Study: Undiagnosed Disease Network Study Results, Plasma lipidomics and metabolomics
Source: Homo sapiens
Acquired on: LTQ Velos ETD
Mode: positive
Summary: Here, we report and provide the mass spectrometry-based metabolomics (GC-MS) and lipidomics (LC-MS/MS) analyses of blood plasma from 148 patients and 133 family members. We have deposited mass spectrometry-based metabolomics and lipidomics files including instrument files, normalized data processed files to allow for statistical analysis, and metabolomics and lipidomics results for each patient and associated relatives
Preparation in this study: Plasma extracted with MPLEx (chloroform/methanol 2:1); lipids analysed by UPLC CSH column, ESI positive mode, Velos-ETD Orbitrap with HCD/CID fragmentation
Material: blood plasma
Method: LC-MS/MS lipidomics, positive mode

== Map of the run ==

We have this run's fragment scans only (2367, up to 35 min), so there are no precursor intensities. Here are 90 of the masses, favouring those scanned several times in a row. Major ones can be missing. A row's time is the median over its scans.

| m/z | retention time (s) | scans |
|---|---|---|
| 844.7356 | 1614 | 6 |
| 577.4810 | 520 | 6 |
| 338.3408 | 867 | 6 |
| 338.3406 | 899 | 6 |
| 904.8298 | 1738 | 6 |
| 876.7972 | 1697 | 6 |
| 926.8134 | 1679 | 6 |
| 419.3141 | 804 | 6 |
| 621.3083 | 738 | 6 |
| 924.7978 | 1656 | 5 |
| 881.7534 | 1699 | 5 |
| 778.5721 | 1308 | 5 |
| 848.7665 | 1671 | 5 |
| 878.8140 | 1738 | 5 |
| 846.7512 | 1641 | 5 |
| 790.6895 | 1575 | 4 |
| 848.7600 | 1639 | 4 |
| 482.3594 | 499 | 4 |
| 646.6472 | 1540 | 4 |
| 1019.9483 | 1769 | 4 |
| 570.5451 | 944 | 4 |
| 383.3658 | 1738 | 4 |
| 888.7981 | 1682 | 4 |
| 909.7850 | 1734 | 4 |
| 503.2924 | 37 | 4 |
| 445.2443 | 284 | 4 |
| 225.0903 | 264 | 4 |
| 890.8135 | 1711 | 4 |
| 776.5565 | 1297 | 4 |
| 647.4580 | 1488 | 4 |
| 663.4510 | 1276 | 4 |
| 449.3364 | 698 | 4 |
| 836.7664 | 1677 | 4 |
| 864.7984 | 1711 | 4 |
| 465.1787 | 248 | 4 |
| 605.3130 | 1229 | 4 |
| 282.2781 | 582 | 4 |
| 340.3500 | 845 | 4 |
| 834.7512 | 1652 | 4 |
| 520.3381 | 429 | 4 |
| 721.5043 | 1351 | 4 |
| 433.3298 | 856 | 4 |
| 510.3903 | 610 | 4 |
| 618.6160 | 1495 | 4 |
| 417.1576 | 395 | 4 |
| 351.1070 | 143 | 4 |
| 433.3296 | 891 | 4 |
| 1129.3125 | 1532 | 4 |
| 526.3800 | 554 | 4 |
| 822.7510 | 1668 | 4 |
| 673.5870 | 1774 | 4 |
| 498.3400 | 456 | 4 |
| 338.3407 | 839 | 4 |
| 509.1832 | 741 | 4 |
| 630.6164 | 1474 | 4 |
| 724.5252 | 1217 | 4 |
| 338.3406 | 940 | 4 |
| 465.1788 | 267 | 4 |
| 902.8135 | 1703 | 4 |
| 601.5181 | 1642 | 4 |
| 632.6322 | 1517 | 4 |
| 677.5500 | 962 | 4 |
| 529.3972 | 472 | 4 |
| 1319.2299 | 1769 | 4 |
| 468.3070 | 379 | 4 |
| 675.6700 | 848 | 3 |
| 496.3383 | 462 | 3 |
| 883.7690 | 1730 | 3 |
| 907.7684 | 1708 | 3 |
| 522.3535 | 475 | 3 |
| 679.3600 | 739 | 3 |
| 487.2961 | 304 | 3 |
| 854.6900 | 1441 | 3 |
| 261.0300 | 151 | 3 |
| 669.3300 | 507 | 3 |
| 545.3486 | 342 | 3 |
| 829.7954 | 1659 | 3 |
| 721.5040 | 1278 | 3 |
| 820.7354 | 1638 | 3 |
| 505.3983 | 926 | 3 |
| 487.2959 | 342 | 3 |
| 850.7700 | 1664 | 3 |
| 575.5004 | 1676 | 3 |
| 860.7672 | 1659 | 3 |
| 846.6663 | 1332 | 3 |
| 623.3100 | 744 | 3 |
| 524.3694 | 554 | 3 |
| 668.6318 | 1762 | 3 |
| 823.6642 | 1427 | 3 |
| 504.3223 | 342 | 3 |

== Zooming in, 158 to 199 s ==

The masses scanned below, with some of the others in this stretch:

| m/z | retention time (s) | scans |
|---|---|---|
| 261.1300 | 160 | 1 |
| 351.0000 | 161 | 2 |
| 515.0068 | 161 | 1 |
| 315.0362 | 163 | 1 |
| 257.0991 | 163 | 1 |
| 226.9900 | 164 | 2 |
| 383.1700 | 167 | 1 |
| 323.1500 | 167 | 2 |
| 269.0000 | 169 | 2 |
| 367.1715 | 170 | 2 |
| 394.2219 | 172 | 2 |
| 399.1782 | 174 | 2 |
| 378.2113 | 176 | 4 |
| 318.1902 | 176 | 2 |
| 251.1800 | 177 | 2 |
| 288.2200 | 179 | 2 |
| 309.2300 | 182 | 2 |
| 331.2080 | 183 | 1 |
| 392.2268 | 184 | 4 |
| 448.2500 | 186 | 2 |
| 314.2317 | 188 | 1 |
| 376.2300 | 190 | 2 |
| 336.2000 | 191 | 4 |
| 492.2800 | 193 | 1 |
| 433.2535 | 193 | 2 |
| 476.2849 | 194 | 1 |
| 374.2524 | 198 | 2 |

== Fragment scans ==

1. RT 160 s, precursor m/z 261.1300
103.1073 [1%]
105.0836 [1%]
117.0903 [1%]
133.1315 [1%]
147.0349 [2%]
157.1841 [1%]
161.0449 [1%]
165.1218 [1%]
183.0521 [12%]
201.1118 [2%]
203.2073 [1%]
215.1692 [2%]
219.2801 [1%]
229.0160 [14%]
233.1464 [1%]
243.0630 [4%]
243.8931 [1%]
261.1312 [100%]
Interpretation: Ion formula C10H22NaO6+; adduct and structure open. This ion alone may not settle the call.

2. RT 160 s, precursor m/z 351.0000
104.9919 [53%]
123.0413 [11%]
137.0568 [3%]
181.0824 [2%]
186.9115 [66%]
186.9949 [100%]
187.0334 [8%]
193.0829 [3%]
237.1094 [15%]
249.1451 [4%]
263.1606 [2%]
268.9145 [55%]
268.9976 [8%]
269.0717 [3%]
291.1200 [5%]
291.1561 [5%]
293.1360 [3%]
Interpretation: Reads as salt cluster ion (C8H12O8Na5+). A better scan would help confirm this. (p = 0.86)

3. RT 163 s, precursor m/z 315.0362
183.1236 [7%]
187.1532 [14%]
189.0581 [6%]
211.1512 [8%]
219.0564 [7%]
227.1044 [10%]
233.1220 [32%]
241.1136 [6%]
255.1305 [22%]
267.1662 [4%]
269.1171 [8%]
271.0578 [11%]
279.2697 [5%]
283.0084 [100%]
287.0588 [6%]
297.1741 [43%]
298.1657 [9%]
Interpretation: Reads as inorganic or metal-containing ion. A better scan would help confirm this. (p = 0.78)

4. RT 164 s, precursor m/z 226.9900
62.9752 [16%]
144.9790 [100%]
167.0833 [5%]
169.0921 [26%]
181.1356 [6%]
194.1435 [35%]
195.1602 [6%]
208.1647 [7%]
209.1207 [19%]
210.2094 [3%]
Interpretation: Reads as inorganic or metal-containing ion. A better scan would help confirm this. (p = 0.77)

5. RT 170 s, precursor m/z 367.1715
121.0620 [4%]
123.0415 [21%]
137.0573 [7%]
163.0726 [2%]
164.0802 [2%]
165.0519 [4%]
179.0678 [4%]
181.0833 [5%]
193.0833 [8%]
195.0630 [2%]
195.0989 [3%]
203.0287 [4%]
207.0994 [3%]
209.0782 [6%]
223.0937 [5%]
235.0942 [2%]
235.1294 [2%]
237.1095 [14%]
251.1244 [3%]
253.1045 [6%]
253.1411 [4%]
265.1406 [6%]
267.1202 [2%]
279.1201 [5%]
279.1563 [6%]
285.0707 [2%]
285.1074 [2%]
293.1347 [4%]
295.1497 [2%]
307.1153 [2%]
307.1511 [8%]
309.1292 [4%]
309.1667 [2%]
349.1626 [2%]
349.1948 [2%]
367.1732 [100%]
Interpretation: Precursor loses H2O to 349.1626, C2H4O2 to 307.1511, C5H8O4 to 235.1294. Likely formula C17H28O7 ([M+Na]+, ion C17H28NaO7+). (p = 0.84)

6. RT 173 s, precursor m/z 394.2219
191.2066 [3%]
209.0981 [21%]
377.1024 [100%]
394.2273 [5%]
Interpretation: Ion formula C21H32NO6+; adduct and structure open. A better scan would help confirm this. Some main peaks are unassigned, so the spectrum may be mixed.

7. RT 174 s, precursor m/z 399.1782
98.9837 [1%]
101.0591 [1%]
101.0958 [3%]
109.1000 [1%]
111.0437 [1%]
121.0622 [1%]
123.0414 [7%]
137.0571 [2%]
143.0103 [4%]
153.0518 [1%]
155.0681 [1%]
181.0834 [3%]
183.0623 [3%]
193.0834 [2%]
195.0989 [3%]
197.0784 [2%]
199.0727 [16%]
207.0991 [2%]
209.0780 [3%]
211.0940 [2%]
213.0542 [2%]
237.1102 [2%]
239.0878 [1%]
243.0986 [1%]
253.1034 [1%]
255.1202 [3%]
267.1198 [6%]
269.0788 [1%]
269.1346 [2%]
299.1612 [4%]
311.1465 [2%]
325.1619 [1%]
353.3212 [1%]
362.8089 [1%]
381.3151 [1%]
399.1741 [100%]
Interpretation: Low-mass fragments fit 111.0437 C6H7O2+, 101.0958 C6H13O+.

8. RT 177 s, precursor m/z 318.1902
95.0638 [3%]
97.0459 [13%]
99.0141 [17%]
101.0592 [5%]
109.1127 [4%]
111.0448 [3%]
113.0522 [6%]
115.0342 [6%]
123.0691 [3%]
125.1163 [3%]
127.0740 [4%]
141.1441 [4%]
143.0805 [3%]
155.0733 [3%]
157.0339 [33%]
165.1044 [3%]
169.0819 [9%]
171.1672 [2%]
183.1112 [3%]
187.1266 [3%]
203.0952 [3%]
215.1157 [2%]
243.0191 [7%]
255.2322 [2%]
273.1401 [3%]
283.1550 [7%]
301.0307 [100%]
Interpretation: Ion formula C15H28NO6+; adduct and structure open. A better scan would help confirm this. Some main peaks are unassigned, so the spectrum may be mixed.

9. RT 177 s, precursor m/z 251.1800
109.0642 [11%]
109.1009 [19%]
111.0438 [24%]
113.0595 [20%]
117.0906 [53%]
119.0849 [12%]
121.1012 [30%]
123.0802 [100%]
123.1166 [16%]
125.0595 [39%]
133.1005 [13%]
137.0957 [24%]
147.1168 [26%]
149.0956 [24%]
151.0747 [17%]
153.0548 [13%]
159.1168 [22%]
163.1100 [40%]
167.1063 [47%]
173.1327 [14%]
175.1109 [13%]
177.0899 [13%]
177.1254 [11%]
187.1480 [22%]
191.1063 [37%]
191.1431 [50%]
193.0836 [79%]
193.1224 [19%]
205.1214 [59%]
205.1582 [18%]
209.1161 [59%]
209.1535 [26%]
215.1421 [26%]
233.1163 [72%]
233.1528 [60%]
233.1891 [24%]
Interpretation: Precursor loses C6H6 to 173.1327. Low-mass fragments fit 173.1327 C13H17+, 159.1168 C12H15+, 147.1168 C11H15+, 121.1012 C9H13+, 117.0906 C6H13O2+.

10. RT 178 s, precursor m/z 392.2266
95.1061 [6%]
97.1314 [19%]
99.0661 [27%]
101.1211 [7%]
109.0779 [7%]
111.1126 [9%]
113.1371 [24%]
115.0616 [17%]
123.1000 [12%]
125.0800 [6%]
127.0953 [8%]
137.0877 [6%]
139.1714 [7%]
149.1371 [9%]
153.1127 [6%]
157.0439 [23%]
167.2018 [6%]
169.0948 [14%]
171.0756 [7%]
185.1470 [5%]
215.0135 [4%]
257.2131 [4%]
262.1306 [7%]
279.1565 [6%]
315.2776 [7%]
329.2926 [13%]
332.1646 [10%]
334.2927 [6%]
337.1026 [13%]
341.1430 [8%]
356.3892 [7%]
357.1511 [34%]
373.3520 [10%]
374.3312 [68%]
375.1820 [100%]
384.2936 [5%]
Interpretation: Ion formula probably C19H30N5O4+. A better scan would help confirm this.

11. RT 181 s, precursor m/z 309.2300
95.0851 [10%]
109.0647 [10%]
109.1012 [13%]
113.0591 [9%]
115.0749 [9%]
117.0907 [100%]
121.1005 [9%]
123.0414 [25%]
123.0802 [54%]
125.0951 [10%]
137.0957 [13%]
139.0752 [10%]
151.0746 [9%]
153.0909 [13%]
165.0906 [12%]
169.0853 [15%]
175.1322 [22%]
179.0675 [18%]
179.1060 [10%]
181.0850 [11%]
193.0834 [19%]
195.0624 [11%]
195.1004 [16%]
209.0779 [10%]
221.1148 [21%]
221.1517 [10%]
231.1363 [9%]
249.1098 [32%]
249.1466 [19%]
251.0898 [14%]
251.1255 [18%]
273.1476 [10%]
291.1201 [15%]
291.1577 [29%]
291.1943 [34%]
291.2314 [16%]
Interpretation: Low-mass fragments fit 121.1005 C9H13+, 117.0907 C6H13O2+, 109.1012 C8H13+, 109.0647 C7H9O+, 95.0851 C7H11+.

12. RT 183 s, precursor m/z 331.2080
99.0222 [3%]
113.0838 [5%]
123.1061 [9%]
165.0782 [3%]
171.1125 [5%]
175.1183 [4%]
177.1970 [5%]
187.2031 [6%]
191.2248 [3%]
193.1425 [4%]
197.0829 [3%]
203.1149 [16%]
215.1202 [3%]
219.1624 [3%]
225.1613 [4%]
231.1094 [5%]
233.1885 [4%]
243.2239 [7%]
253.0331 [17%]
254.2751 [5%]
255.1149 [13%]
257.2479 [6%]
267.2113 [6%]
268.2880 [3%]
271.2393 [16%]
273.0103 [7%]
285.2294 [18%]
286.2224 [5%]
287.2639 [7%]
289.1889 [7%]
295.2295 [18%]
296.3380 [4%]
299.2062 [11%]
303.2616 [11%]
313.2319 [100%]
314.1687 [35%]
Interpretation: Ion formula probably C15H32NaO6+. This ion alone may not settle the call.

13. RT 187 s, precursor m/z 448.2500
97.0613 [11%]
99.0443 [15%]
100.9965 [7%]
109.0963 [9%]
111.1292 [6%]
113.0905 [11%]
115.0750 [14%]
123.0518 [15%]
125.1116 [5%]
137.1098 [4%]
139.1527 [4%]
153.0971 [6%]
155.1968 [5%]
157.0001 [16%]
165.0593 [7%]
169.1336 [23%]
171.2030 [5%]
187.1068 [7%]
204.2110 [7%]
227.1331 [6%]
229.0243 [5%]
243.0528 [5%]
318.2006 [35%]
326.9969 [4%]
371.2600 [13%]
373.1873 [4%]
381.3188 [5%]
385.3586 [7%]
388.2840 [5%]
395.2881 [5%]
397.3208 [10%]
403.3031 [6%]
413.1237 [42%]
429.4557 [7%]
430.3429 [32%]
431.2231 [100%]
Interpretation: Precursor loses NH3 to 431.2231. Low-mass fragments fit 169.1336 C9H17N2O+, 115.0750 C6H11O2+, 99.0443 C5H7O2+.

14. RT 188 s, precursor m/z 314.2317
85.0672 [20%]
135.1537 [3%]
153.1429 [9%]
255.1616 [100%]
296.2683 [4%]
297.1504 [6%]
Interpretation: Ion formula C17H32NO4+; adduct and structure open. A better scan would help confirm this.

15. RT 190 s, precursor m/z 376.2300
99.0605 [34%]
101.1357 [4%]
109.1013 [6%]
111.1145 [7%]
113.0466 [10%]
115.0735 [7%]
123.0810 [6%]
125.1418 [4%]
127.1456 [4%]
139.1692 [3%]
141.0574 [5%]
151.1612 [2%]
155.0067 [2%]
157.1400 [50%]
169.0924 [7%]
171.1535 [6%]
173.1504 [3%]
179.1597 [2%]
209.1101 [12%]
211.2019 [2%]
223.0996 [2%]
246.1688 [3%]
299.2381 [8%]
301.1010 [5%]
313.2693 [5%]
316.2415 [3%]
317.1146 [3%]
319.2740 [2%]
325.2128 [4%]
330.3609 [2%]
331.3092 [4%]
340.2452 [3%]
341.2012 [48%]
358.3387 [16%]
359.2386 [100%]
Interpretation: Ion formula probably C18H34NO7+. A better scan would help confirm this. Some main peaks are unassigned, so the spectrum may be mixed.

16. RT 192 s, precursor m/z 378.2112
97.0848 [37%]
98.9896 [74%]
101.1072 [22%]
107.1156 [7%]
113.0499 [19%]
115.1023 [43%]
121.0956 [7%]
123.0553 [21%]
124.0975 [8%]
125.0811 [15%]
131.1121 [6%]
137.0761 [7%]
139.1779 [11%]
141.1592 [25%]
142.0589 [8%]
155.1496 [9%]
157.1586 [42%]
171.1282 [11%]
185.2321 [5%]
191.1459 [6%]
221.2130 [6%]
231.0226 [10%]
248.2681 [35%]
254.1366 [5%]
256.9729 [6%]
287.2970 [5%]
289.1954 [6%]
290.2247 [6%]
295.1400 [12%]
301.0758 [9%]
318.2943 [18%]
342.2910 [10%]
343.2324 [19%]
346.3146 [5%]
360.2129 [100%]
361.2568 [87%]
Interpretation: Ion formula probably C17H32NO8+. A better scan would help confirm this. Some main peaks are unassigned, so the spectrum may be mixed.

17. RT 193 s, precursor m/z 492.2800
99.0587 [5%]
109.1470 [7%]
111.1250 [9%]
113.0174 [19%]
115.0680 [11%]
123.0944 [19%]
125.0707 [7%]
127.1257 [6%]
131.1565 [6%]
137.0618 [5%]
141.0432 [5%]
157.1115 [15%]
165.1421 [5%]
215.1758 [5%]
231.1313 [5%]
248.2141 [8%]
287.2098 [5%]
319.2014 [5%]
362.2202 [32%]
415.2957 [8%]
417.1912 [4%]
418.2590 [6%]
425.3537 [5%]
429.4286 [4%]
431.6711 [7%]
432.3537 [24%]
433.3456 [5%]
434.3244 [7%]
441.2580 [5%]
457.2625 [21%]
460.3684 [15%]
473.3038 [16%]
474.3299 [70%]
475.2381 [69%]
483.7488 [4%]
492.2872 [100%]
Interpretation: Low-mass fragments fit 125.0707 C6H9N2O+.

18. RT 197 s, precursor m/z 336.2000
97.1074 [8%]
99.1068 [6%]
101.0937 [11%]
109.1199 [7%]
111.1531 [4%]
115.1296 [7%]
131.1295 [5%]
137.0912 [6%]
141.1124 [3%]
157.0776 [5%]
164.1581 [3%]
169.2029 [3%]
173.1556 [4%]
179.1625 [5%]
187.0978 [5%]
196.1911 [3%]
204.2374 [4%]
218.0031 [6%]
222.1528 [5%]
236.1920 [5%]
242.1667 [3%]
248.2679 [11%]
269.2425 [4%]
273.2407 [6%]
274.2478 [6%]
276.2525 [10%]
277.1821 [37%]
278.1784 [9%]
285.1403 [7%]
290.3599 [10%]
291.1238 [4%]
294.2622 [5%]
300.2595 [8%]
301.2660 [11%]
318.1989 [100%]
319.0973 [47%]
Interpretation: Ion formula probably C15H30NO7+. This ion alone may not settle the call.

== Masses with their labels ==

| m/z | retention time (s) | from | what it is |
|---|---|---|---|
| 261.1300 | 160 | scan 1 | probably C10H22NaO6+ |
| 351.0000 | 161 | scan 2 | probably a salt cluster ion |
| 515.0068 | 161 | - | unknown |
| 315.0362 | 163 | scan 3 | probably an inorganic or metal-containing ion |
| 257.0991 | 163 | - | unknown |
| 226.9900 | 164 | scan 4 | probably an inorganic or metal-containing ion |
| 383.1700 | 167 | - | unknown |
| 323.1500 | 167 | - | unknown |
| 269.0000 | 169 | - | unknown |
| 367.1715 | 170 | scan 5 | probably C17H28O7 [M+Na]+ |
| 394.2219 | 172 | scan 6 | probably C21H32NO6+ (the spectrum may be mixed) |
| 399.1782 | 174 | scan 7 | unknown |
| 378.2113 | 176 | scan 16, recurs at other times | tentatively C17H32NO8+ (the spectrum may be mixed) (perhaps background, or a peak's tail) |
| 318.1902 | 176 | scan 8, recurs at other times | probably C15H28NO6+ (the spectrum may be mixed) (perhaps background, or a peak's tail) |
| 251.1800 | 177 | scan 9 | unknown |
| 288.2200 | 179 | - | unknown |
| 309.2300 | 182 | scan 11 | unknown |
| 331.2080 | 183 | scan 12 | tentatively C15H32NaO6+ |
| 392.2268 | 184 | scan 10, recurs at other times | tentatively C19H30N5O4+ (perhaps background, or a peak's tail) |
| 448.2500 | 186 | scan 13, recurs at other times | unknown (perhaps background, or a peak's tail) |
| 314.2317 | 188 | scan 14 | probably C17H32NO4+ |
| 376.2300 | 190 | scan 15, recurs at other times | tentatively C18H34NO7+ (the spectrum may be mixed) (perhaps background, or a peak's tail) |
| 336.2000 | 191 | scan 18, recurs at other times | tentatively C15H30NO7+ (perhaps background, or a peak's tail) |
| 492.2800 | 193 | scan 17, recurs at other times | unknown (perhaps background, or a peak's tail) |
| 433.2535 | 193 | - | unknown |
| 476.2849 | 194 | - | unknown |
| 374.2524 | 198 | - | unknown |